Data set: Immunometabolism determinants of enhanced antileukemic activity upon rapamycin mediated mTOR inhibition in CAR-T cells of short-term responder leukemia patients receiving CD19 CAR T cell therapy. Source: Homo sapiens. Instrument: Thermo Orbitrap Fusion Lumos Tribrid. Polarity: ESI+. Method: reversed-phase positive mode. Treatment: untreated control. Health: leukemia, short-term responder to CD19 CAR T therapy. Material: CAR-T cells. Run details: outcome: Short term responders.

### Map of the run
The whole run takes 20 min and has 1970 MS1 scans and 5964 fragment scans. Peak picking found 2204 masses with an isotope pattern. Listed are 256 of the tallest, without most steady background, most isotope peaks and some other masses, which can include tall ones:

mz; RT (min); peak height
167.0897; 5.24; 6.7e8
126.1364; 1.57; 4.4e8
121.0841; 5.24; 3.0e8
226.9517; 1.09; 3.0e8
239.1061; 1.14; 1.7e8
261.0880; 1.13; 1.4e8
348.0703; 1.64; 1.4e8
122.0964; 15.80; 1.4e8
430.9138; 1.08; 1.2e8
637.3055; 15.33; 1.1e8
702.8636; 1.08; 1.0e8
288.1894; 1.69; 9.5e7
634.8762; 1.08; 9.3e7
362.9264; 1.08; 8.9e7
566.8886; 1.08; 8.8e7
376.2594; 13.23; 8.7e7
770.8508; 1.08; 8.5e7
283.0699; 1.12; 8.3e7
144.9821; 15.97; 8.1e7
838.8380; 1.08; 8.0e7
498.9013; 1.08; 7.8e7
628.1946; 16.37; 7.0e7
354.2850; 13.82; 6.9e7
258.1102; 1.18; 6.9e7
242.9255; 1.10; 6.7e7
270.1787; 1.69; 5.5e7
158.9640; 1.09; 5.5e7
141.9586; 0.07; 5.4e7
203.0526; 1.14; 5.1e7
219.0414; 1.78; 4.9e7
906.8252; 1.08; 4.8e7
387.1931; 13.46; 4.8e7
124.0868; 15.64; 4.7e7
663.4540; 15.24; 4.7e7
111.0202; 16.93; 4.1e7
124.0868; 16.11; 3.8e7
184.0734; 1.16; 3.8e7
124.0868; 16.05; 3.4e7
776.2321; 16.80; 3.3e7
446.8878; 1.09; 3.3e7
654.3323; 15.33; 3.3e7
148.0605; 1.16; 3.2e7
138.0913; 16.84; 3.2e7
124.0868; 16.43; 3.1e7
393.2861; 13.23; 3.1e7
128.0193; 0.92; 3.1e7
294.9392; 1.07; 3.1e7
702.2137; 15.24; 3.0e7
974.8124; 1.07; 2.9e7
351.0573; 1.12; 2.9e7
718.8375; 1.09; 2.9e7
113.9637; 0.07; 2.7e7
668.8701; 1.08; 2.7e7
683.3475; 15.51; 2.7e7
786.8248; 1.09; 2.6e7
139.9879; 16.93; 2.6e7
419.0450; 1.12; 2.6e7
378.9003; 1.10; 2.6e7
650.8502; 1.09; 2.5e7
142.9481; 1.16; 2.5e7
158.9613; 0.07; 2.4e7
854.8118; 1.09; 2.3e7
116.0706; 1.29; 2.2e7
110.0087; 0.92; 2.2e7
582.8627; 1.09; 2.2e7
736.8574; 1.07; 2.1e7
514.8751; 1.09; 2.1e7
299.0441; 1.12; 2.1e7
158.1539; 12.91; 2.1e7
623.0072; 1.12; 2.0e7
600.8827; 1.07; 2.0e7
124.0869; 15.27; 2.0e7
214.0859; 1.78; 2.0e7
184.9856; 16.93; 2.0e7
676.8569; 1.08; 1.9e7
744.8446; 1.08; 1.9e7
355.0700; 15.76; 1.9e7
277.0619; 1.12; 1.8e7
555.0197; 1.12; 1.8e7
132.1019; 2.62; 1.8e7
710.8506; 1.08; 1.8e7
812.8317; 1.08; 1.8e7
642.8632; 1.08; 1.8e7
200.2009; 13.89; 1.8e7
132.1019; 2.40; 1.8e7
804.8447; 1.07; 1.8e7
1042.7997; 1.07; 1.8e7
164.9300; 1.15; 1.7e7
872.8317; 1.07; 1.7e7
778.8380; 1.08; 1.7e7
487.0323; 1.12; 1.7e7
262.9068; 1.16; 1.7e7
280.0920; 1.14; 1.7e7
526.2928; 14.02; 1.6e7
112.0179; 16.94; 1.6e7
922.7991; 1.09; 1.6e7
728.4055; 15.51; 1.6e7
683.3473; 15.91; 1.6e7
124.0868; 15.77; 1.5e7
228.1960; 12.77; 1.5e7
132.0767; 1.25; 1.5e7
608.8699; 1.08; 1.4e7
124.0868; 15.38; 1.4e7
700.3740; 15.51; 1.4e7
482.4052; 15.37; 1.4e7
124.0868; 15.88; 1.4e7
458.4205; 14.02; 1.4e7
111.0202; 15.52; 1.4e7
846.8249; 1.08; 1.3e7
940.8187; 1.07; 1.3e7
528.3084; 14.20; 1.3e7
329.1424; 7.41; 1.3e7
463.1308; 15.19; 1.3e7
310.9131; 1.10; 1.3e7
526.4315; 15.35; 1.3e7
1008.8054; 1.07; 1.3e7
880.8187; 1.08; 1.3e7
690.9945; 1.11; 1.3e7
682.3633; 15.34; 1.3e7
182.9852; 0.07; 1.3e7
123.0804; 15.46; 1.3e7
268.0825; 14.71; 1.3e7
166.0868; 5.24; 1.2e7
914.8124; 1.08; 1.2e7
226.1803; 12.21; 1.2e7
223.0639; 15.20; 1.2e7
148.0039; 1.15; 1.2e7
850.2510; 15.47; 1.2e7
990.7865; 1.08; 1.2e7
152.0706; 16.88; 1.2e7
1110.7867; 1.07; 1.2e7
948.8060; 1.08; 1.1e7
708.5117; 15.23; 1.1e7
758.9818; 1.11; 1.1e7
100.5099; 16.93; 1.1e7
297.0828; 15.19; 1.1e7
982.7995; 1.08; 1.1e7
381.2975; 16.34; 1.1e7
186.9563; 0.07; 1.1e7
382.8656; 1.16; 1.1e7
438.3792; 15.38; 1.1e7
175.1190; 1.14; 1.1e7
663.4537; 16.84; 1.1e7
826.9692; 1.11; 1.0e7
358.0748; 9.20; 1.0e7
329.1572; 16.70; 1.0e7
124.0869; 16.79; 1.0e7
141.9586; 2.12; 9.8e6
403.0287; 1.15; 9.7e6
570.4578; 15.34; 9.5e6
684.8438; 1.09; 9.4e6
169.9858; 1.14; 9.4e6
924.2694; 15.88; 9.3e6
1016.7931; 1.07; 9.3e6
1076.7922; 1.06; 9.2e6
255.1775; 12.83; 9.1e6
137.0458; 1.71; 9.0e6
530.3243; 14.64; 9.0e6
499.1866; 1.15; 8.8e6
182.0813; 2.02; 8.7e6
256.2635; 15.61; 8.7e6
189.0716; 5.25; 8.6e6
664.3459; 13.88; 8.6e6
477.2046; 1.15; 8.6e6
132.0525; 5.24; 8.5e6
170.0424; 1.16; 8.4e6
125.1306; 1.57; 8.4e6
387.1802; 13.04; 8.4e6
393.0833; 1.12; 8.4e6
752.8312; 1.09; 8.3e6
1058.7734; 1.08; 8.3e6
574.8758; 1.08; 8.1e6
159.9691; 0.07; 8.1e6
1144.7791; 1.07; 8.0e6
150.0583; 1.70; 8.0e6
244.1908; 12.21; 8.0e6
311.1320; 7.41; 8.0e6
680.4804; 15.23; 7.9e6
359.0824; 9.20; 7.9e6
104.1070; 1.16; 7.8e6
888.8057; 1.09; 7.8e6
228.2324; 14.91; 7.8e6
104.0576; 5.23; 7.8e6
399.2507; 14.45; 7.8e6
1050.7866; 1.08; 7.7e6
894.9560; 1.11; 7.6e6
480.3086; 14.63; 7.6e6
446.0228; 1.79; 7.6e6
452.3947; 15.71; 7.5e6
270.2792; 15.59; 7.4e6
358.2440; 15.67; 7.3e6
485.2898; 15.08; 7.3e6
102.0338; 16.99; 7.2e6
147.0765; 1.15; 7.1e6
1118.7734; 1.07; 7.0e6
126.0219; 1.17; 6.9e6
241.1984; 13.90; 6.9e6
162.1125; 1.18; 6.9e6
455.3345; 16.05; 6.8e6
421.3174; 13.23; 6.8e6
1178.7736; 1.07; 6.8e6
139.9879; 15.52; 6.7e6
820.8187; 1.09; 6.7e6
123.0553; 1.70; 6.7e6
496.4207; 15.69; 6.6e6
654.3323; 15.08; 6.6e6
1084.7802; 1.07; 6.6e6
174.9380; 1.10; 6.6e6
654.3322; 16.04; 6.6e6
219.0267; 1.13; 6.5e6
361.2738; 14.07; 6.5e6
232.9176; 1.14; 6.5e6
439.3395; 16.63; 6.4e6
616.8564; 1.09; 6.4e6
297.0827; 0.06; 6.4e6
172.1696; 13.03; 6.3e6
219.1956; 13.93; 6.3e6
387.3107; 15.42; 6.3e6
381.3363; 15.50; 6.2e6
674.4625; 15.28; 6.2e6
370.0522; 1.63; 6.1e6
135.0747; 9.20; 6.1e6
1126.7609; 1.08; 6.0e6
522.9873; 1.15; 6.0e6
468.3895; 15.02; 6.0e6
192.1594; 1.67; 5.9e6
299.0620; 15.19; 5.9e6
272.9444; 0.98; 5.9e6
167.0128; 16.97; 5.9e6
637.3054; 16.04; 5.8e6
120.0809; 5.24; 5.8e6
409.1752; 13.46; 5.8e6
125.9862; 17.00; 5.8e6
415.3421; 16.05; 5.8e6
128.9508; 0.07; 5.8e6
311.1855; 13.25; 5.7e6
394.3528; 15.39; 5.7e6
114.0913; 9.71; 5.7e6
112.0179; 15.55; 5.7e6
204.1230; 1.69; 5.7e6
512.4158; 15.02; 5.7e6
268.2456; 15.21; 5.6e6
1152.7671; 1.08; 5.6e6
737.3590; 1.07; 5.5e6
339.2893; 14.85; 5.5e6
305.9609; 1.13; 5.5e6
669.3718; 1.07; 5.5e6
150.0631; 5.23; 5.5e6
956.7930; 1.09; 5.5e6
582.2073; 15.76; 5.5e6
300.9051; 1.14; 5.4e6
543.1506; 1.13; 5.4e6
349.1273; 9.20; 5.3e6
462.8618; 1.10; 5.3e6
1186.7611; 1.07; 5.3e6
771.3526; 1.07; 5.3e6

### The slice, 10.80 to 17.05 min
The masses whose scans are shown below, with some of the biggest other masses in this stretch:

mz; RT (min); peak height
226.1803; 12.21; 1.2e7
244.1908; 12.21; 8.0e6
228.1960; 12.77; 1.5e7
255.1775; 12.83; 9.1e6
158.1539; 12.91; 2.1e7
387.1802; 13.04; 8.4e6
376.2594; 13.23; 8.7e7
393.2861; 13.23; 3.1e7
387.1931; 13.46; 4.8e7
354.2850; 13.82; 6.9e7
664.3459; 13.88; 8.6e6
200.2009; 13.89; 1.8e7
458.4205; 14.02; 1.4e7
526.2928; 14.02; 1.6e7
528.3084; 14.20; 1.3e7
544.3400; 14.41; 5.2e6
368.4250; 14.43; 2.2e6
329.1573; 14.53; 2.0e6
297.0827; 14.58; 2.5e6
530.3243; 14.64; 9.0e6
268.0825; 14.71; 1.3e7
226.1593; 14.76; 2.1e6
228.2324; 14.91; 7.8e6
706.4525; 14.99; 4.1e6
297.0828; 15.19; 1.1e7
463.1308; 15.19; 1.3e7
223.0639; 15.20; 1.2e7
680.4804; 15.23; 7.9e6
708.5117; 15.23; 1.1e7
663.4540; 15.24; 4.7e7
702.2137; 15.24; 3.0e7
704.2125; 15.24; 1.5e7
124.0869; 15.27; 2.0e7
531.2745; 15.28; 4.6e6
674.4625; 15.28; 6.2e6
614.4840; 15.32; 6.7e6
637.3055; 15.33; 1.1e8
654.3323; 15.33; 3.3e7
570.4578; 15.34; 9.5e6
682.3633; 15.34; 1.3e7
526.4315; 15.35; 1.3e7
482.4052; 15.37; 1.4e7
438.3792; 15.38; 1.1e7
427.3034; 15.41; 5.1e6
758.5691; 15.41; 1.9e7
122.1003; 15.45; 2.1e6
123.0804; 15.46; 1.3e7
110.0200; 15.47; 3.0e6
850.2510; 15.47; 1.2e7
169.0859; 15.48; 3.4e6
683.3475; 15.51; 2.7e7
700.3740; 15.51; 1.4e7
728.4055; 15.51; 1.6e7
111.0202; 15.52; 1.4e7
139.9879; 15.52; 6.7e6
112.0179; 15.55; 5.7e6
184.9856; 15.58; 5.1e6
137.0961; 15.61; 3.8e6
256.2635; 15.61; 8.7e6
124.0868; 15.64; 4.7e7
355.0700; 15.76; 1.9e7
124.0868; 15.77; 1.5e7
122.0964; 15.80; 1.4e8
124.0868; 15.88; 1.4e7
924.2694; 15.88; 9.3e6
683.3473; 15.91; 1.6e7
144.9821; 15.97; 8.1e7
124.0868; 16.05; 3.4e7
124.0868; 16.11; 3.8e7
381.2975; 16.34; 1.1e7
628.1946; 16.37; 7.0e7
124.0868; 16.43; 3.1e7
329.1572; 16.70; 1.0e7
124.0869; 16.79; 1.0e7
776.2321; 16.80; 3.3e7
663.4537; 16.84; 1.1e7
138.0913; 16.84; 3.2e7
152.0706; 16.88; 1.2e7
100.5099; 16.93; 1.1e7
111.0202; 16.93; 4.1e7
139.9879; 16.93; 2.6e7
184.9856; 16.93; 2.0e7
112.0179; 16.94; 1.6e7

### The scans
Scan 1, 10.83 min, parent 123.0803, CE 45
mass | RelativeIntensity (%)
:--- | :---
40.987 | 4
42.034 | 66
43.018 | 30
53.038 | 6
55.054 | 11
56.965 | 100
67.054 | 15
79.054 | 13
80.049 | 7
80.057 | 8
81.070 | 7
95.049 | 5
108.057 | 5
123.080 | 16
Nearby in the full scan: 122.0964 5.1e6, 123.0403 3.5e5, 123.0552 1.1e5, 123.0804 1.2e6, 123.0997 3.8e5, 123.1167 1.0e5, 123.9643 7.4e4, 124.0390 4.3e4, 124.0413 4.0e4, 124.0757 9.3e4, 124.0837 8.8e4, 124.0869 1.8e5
Likely formula C8H10O ([M+H]+, ion C8H11O+). Some main peaks are unassigned, so the spectrum may be mixed.

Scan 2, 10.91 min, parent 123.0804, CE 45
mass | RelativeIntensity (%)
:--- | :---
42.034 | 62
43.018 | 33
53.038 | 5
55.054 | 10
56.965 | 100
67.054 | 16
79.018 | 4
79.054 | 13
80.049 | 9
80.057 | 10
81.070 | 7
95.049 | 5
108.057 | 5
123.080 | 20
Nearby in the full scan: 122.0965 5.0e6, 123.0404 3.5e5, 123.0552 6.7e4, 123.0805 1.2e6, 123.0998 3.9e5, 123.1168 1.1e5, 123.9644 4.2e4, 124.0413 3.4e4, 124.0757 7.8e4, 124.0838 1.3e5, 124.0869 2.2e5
Likely formula C8H10O ([M+H]+, ion C8H11O+). Some main peaks are unassigned, so the spectrum may be mixed.

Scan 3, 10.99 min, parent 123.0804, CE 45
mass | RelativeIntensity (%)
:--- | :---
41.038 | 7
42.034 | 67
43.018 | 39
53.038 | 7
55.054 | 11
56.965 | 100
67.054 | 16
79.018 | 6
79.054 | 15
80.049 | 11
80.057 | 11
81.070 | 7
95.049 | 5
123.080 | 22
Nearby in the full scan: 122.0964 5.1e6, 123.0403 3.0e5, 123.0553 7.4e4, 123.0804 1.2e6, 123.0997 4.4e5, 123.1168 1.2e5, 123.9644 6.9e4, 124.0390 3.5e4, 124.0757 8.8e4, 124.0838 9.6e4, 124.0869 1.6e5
Likely formula C8H10O ([M+H]+, ion C8H11O+). Some main peaks are unassigned, so the spectrum may be mixed.

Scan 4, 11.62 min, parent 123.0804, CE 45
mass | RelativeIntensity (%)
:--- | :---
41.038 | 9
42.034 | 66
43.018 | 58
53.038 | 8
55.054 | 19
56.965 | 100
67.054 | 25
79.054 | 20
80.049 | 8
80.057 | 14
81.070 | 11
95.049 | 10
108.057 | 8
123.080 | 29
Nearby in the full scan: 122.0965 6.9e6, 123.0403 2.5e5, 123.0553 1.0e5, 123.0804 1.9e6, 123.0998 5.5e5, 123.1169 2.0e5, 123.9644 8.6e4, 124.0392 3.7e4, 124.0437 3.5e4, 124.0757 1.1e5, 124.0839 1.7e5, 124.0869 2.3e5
Likely formula C8H10O ([M+H]+, ion C8H11O+).

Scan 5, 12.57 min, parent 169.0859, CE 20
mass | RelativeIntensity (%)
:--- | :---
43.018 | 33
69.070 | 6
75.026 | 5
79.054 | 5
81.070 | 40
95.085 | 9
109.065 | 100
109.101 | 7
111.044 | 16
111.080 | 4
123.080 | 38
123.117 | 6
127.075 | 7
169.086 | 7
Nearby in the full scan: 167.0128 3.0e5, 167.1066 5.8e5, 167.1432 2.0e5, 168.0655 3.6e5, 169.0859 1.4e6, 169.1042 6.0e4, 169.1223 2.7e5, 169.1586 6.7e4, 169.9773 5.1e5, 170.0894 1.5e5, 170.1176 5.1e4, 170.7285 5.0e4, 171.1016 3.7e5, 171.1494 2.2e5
Likely formula C9H12O3 ([M+H]+, ion C9H13O3+).
Peak formulas, by exact mass:
- 43.018 = C2H3O+
- 69.070 = C5H9+
- 79.054 = C6H7+
- 81.070 = C6H9+
- 95.085 = C7H11+
- 109.065 = C7H9O+
- 111.044 = C6H7O2+
- 123.080 = C8H11O+
- 127.075 = C7H11O2+
- 169.086 = C9H13O3+ precursor
Structure candidates for C9H12O3 [M+H]+, most likely first:
- 0.27 3-methyl-2-(3-oxobutyl)-2H-furan-5-one, CC(=O)CCC1OC(=O)C=C1C
- 0.14 3,5-dimethyl-5-(2-oxopropyl)furan-2-one, CC(=O)CC1(C)C=C(C)C(=O)O1
- 0.05 CC(=O)CCC1=C(C)COC1=O (in silico)
- 0.54 something else

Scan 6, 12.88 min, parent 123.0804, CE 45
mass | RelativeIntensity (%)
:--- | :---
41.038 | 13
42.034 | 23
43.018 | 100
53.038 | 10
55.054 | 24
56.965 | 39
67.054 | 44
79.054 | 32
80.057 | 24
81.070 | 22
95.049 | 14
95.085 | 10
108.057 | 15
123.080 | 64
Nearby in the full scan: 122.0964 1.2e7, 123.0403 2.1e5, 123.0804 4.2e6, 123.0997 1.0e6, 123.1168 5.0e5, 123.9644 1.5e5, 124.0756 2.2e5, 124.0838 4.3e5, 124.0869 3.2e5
Likely formula C8H10O ([M+H]+, ion C8H11O+).
Peak formulas, by exact mass:
- 41.038 = C3H5+
- 43.018 = C2H3O+
- 53.038 = C4H5+
- 55.054 = C4H7+
- 67.054 = C5H7+
- 79.054 = C6H7+
- 81.070 = C6H9+
- 95.049 = C6H7O+
- 95.085 = C7H11+
- 108.057 = C7H8O+•
- 123.080 = C8H11O+ precursor

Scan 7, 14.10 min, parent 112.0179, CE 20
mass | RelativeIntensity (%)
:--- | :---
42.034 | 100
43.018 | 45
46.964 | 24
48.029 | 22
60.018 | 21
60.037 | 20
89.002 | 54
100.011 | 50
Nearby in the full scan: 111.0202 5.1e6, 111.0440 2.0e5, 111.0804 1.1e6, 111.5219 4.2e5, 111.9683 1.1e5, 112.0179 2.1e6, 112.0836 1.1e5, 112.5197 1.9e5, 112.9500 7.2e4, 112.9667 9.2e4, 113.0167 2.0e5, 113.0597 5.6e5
No confident formula. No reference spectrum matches.

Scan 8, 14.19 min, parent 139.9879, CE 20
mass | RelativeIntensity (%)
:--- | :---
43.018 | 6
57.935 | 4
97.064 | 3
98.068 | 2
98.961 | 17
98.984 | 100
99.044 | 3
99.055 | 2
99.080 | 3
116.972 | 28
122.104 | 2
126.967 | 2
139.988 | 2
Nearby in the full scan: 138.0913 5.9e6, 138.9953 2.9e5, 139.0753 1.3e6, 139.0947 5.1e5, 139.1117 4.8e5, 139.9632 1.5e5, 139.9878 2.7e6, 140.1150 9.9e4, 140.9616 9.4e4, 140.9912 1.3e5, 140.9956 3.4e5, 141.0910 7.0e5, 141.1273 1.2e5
Likely inorganic or metal-containing ion.

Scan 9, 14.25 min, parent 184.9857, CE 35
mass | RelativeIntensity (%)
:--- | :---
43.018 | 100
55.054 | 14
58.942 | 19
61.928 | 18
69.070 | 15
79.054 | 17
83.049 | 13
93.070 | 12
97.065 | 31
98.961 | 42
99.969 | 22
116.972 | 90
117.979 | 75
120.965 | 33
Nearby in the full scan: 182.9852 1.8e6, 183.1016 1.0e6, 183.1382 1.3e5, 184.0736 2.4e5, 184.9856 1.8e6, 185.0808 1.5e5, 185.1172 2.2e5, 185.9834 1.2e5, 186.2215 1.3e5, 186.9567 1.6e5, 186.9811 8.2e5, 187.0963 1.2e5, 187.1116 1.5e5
Likely inorganic or metal-containing ion.

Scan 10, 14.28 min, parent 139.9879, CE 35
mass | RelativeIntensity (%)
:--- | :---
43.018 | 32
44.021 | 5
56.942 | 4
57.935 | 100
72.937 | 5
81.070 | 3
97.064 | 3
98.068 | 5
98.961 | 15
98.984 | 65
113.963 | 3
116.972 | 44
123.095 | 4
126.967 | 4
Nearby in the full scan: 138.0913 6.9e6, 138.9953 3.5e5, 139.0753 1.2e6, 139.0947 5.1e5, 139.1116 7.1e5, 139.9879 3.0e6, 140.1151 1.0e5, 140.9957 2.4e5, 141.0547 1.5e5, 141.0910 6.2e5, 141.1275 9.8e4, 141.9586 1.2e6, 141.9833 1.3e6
Likely inorganic or metal-containing ion. A better scan would help confirm this.

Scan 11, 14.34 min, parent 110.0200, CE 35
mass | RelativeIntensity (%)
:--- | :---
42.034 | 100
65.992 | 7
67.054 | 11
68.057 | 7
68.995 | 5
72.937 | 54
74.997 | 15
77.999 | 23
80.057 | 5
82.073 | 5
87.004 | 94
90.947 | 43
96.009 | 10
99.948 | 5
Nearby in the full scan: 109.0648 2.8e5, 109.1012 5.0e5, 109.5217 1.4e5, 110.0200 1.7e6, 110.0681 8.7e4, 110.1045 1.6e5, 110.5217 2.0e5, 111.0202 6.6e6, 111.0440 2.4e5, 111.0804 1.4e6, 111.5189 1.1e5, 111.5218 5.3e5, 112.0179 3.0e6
By mass alone: 42.034 C2H4N+. No confident formula. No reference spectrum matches.

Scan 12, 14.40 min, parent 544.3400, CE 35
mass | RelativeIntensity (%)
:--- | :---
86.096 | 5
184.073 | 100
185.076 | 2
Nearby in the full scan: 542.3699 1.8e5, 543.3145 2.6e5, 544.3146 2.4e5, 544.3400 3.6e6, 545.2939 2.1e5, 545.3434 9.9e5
Tentatively the lipid LPC 20:4 (C28H50NO7P, [M+H]+).
Peak formulas, by exact mass:
- 86.096 = C5H12N+
- 184.073 = C5H15NO4P+

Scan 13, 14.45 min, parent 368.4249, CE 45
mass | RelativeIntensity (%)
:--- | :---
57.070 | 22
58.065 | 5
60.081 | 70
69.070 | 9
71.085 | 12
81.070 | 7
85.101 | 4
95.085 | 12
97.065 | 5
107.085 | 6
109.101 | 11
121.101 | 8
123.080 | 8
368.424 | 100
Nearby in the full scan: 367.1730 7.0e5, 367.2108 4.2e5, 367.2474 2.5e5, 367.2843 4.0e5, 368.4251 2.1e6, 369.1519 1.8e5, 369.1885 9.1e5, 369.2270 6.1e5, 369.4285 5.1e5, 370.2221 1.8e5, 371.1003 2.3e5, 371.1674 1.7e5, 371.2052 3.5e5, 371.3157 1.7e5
Likely docosyl(trimethyl)azanium, CCCCCCCCCCCCCCCCCCCCCC[N+](C)(C)C or a close isomer (C25H54N, [M]+). Likely class: Organonitrogen compounds.
Peak formulas, by exact mass:
- 57.070 = C4H9+
- 58.065 = C3H8N+
- 60.081 = C3H10N+
- 69.070 = C5H9+
- 71.085 = C5H11+
- 85.101 = C6H13+
- 368.424 = C25H54N+ precursor

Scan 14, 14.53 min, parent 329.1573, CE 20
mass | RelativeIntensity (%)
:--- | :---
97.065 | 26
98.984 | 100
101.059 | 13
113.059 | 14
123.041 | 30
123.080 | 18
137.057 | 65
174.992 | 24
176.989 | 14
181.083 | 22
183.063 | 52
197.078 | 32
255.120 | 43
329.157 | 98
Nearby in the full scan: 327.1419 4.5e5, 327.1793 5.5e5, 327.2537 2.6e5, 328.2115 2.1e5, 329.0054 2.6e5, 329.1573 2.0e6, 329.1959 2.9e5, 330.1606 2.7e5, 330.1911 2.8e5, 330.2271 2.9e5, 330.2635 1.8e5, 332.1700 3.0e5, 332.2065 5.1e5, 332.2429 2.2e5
Likely formula C14H26O7 ([M+Na]+, ion C14H26NaO7+). A better scan would help confirm this.
Peak formulas, by exact mass:
- 97.065 = C6H9O+
- 101.059 = C5H9O2+
- 113.059 = C6H9O2+
- 123.041 = C5H8NaO2+
- 123.080 = C8H11O+
- 137.057 = C6H10NaO2+
- 181.083 = C8H14NaO3+
- 183.063 = C7H12NaO4+
- 197.078 = C8H14NaO4+
- 255.120 = C11H20NaO5+
- 329.157 = C14H26NaO7+ precursor

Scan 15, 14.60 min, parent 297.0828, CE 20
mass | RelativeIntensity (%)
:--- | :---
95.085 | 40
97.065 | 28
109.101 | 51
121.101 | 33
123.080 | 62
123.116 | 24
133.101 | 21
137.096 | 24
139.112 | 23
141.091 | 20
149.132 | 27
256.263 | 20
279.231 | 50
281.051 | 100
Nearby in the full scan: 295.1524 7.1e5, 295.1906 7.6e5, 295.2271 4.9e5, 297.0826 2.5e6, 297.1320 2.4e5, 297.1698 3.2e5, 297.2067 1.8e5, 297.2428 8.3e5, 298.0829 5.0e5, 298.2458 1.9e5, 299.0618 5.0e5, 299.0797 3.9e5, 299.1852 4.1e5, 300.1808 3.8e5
By mass alone: 141.091 C8H13O2+, 133.101 C10H13+, 123.080 C8H11O+, 97.065 C6H9O+, 95.085 C7H11+. No confident formula. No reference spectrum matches.

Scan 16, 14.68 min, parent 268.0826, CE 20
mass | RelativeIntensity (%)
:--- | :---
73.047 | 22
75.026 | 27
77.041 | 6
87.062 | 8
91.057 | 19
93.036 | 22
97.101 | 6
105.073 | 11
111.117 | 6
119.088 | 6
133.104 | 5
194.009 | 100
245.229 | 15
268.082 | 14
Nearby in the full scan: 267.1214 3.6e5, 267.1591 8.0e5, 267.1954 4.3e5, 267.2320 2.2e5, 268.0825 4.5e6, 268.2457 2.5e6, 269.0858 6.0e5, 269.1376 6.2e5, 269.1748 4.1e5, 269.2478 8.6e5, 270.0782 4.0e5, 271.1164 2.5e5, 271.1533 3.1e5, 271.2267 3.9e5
Formula candidates: C13H18NOS2+ 0.74. If right, neutral C13H17NOS2, [M+H]+. If C13H18NOS2+: fragments: 194.009 C9H8NS2+, 111.117 C8H15+, 105.073 C5H13S+, 97.101 C7H13+, 93.036 C3H9OS+, 91.057 C4H11S+, 77.041 C3H9S+, 75.026 C3H7S+. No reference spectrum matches.

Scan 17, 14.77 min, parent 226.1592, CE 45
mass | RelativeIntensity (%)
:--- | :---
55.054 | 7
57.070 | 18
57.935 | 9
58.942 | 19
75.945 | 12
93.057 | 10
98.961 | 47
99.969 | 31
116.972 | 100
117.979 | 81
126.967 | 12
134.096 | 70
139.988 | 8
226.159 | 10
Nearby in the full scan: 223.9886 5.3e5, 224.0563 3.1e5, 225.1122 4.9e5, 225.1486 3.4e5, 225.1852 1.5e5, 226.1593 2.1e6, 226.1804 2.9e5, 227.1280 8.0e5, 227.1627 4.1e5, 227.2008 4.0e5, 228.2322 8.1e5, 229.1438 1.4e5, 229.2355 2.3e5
Best ion formula, uncertain: C16H20N+. The call may need more than this one scan. Some main peaks are unassigned, so the spectrum may be mixed.

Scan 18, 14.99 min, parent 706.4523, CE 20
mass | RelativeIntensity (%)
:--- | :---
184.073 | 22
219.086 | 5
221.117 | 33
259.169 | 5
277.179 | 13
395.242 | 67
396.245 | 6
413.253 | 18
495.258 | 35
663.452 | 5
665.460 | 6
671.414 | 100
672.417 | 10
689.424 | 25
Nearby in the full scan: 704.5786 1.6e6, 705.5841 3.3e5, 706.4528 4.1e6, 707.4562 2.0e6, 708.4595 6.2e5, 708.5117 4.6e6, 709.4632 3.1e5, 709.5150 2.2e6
Mass differences fit NH3 to 689.424, H2O + NH3 to 671.414. No confident formula. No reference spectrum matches.

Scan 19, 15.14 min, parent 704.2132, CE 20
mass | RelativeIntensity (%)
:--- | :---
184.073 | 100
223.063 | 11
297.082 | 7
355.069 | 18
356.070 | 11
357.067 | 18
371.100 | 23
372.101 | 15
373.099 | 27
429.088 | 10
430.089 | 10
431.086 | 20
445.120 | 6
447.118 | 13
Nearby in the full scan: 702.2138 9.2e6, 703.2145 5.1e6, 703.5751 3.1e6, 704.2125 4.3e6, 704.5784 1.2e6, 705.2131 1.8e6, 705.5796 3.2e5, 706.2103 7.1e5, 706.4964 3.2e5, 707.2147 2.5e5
No confident formula. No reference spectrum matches.

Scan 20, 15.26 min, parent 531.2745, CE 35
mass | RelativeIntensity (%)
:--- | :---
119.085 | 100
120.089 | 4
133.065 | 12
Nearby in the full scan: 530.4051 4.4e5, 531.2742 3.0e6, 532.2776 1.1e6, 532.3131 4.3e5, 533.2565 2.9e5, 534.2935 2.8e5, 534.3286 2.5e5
Formula candidates: C33H39O6+ 0.88. If right, neutral C33H38O6, [M+H]+. If C33H39O6+: fragment formulas: 133.065 C9H9O+, 119.085 C9H11+. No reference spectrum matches.

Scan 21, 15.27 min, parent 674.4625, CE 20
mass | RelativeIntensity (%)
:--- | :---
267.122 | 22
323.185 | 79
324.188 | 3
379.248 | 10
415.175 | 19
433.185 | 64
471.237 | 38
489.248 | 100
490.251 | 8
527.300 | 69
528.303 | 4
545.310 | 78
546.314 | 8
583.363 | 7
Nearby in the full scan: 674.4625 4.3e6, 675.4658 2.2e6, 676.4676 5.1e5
[M+NH4]+ of C39H60O8, probably CC(C)(C)c1cc(CCC(=O)OCC(CO)(CO)COC(=O)CCc2cc(C(C)(C)C)c(O)c(C(C)(C)C)c2)cc(C(C)(C)C)c1O. Likely class: Benzene and substituted derivatives.
Peak formulas, by exact mass:
- 267.122 = C14H19O5+
- 323.185 = C18H27O5+
- 379.248 = C22H35O5+
- 433.185 = C23H29O8+
- 489.248 = C27H37O8+
- 545.310 = C31H45O8+
Structure candidates for C39H60O8 [M+NH4]+, most likely first:
- 0.72 CC(C)(C)c1cc(CCC(=O)OCC(CO)(CO)COC(=O)CCc2cc(C(C)(C)C)c(O)c(C(C)(C)C)c2)cc(C(C)(C)C)c1O
- 0.28 something else

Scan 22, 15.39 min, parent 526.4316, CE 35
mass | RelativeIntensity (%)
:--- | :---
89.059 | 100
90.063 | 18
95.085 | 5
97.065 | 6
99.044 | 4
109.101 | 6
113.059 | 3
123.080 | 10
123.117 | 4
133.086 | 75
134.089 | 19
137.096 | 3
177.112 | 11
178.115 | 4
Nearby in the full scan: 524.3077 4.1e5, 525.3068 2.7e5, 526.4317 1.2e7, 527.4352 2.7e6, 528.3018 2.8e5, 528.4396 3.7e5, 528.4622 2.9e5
Likely formula C27H56O8 ([M+NH4]+, ion C27H60NO8+).
Peak formulas, by exact mass:
- 95.085 = C7H11+
- 97.065 = C6H9O+
- 109.101 = C8H13+
- 123.080 = C8H11O+
- 123.117 = C9H15+
Structure candidates for C27H56O8 [M+NH4]+, most likely first:
- 0.18 CCCCCCCCCCCCCOCCOCCOCCOCCOCCOCCOCCO
- 0.06 CCCCCCCCCCCC(C)OCCOCCOCCOCCOCCOCCOCCO (in silico)
- 0.76 something else

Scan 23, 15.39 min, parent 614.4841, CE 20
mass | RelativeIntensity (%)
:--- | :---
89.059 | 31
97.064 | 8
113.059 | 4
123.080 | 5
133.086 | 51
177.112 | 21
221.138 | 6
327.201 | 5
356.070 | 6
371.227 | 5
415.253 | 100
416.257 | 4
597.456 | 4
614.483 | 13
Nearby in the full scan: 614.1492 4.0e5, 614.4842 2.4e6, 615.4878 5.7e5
Likely formula C31H64O10 ([M+NH4]+, ion C31H68NO10+).
Peak formulas, by exact mass:
- 89.059 = C4H9O2+
- 97.064 = C6H9O+
- 113.059 = C6H9O2+
- 123.080 = C8H11O+
- 133.086 = C6H13O3+
- 177.112 = C8H17O4+
- 221.138 = C10H21O5+
- 327.201 = C14H31O8+
- 371.227 = C16H35O9+
- 415.253 = C18H39O10+
- 614.483 = C31H68NO10+ precursor
Structure candidates for C31H64O10 [M+NH4]+, most likely first:
- 0.05 CCCCCCCCCCCCCOCCOCCOCCOCCOCCOCCOCCOCCOCCO
- 0.05 CCCCCCCC(CCCCC)OCCOCCOCCOCCOCCOCCOCCOCCOCCO
- 0.03 CCCCCCCCCCCC(C)OCCOCCOCCOCCOCCOCCOCCOCCOCCO (in silico)
- 0.87 something else

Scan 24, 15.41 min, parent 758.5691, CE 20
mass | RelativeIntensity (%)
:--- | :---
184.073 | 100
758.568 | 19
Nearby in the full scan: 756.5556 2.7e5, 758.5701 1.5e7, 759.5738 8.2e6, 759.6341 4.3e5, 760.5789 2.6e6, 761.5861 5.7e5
Likely formula C42H80NO8P ([M+H]+, ion C42H81NO8P+). Likely class: Glycerophospholipids. A better scan would help confirm this.
Peak formulas, by exact mass:
- 184.073 = C5H15NO4P+
- 758.568 = C42H81NO8P+ precursor

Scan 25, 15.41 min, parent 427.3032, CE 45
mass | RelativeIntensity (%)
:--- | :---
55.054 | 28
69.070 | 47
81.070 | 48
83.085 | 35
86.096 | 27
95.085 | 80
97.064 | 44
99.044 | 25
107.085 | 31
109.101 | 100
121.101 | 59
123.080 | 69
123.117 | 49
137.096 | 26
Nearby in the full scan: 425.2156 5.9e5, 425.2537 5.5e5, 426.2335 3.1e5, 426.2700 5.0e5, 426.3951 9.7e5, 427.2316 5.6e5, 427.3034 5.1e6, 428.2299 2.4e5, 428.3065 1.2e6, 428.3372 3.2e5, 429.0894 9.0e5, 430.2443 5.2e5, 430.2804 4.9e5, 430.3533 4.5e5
By mass alone: 137.096 C9H13O+, 123.117 C9H15+, 123.080 C8H11O+, 121.101 C9H13+, 109.101 C8H13+, 107.085 C8H11+, 99.044 C5H7O2+, 97.064 C6H9O+, 95.085 C7H11+, 86.096 C5H12N+, 83.085 C6H11+, 81.070 C6H9+, 69.070 C5H9+, 55.054 C4H7+. Possible markers: 86.096 (leucine or isoleucine immonium). No confident formula. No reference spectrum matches.

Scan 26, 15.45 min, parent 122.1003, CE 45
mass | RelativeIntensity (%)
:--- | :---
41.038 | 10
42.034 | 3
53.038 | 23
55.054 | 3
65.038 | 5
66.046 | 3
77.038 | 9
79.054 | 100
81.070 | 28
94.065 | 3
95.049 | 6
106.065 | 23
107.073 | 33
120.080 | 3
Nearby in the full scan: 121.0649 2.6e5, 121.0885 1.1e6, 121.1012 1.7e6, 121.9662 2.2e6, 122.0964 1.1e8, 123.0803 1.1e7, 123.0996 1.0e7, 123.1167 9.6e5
No confident formula. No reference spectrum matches. The spectrum may be mixed.

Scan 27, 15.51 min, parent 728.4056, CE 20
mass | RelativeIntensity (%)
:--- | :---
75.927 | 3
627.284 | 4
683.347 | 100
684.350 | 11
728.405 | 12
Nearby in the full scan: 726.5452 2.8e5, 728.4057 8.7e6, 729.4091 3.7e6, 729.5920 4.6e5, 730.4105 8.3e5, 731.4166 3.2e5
Mass differences fit C2H7N to 683.347. Formula candidates: C46H54N3O5+ 0.14. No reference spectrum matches.

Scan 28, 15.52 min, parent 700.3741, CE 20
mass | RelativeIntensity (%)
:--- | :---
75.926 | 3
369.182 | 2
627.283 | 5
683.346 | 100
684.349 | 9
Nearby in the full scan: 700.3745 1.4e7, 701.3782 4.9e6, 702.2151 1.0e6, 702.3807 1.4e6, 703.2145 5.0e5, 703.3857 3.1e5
Mass differences fit NH3 to 683.346. Formula candidates: C44H50N3O5+ 0.45. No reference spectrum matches.

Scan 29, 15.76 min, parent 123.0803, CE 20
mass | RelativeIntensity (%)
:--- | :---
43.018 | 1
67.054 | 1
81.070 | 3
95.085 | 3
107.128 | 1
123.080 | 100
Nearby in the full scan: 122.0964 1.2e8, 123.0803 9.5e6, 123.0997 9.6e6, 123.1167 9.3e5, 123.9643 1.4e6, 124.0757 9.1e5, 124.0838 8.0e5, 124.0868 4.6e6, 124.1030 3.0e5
Likely formula C8H10O ([M+H]+, ion C8H11O+). The spectrum may be mixed.
Peak formulas, by exact mass:
- 43.018 = C2H3O+
- 67.054 = C5H7+
- 81.070 = C6H9+
- 95.085 = C7H11+
- 123.080 = C8H11O+ precursor
Structure candidates for C8H10O [M+H]+, most likely first:
- 0.09 2-Methylbenzyl alcohol, Cc1ccccc1CO
- 0.04 3-methylbenzyl alcohol, Cc1cccc(CO)c1
- 0.04 2-Phenylethanol, OCCc1ccccc1
- 0.03 1-Phenylethanol, CC(O)c1ccccc1
- 0.80 something else

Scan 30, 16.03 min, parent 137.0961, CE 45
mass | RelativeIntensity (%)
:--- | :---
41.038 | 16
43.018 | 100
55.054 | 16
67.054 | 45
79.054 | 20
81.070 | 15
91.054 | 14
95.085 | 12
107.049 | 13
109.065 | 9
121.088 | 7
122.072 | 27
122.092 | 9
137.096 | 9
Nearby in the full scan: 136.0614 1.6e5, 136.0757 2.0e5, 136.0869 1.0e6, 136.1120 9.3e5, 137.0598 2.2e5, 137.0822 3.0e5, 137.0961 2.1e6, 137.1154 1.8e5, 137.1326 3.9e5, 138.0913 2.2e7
Likely formula C9H12O ([M+H]+, ion C9H13O+).
Peak formulas, by exact mass:
- 41.038 = C3H5+
- 43.018 = C2H3O+
- 55.054 = C4H7+
- 67.054 = C5H7+
- 79.054 = C6H7+
- 81.070 = C6H9+
- 91.054 = C7H7+
- 95.085 = C7H11+
- 107.049 = C7H7O+
- 109.065 = C7H9O+
- 122.072 = C8H10O+•
- 137.096 = C9H13O+ precursor

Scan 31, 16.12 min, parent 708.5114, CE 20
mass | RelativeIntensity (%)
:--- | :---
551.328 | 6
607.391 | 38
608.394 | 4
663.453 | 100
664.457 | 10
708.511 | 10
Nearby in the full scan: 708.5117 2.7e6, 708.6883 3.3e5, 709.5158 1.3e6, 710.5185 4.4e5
Mass differences fit C2H7N to 663.453. Formula candidates: C44H71NO4P+ 0.35. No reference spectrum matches.

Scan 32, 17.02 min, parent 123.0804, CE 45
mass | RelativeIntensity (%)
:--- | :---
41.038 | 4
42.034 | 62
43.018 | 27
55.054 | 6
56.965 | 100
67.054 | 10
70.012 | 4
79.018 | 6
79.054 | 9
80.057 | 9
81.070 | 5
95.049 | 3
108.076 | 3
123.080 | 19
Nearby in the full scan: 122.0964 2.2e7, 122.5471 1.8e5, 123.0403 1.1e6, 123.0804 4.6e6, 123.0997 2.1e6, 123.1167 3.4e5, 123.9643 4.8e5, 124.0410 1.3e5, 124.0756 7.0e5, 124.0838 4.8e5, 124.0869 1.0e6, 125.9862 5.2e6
Likely formula C8H10O ([M+H]+, ion C8H11O+). Some main peaks are unassigned, so the spectrum may be mixed.

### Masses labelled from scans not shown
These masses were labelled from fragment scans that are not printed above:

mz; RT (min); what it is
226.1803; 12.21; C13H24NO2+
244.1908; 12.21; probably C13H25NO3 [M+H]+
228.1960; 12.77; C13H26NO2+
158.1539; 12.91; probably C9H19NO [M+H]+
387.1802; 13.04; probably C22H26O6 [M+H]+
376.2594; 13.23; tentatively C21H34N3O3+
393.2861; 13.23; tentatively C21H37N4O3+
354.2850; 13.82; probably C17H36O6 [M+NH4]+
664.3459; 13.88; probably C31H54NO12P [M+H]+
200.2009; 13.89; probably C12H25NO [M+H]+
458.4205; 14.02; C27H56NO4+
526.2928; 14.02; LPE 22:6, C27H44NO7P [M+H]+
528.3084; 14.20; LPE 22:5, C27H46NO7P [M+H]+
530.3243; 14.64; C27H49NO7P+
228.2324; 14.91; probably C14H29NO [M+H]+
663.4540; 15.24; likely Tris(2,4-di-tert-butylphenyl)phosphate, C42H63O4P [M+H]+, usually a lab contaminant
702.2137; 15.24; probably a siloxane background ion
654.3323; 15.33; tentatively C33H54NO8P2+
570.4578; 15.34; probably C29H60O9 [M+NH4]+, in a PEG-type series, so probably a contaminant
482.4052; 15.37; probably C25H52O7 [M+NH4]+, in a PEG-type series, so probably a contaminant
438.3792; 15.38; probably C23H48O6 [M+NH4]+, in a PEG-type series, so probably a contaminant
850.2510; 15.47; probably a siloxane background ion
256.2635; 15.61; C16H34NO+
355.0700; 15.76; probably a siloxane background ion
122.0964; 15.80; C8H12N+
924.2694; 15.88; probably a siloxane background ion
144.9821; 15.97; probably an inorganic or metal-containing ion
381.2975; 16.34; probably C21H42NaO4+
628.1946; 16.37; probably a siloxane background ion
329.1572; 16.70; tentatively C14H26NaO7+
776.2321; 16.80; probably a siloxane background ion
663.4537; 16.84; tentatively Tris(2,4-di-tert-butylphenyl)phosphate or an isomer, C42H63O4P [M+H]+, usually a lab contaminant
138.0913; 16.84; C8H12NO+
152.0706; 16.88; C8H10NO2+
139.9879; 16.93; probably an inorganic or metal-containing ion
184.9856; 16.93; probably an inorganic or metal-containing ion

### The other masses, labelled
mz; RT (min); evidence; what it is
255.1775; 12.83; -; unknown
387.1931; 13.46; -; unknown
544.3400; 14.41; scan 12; tentatively LPC 20:4, C28H50NO7P [M+H]+
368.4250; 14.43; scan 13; likely docosyl(trimethyl)azanium or an isomer, C25H54N [M]+, usually a lab contaminant
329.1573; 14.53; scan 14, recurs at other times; probably C14H26O7 [M+Na]+ (perhaps background, or a peak's tail)
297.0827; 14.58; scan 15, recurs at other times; unknown (perhaps background, or a peak's tail)
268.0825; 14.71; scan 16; unknown
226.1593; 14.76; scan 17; tentatively C16H20N+ (the spectrum may be mixed)
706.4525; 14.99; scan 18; unknown
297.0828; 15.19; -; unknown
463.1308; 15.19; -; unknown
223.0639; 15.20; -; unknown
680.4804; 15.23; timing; probably [M+NH4]+ of the molecule that gives 663.4540 (likely Tris(2,4-di-tert-butylphenyl)phosphate), usually a lab contaminant
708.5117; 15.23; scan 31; unknown
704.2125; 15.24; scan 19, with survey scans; probably an isotope peak of 702.2137
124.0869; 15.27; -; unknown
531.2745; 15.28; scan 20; unknown
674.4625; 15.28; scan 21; likely CC(C)(C)c1cc(CCC(=O)OCC(CO)(CO)COC(=O)CCc2cc(C(C)(C)C)c(O)c(C(C)(C)C)c2)cc(C(C)(C)C)c1O, C39H60O8 [M+NH4]+, usually a lab contaminant
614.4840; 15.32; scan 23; probably C31H64O10 [M+NH4]+
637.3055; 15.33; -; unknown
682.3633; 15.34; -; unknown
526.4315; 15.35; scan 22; probably C27H56O8 [M+NH4]+, in a PEG-type series, so probably a contaminant
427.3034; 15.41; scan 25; unknown
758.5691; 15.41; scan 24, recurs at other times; probably C42H80NO8P [M+H]+ (perhaps background, or a peak's tail)
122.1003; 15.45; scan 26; unknown
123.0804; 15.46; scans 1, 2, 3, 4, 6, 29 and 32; probably C8H10O [M+H]+ (the spectrum may be mixed)
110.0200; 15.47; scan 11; unknown
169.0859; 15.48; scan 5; probably C9H12O3 [M+H]+
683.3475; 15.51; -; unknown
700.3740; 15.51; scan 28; unknown
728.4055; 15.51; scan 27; unknown
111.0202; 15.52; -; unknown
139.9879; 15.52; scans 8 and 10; probably an inorganic or metal-containing ion
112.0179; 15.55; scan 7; unknown
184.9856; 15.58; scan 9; probably an inorganic or metal-containing ion
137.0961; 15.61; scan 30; probably C9H12O [M+H]+
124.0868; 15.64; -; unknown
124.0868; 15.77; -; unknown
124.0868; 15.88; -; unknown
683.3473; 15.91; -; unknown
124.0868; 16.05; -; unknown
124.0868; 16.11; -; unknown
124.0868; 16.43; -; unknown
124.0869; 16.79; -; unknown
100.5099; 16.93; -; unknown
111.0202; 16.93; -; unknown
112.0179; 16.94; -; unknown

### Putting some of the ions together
- At 15.24 min, 2 masses probably come from one molecule, likely Tris(2,4-di-tert-butylphenyl)phosphate (C42H63O4P), usually a lab contaminant: 663.4540 [M+H]+ and 680.4804 [M+NH4]+.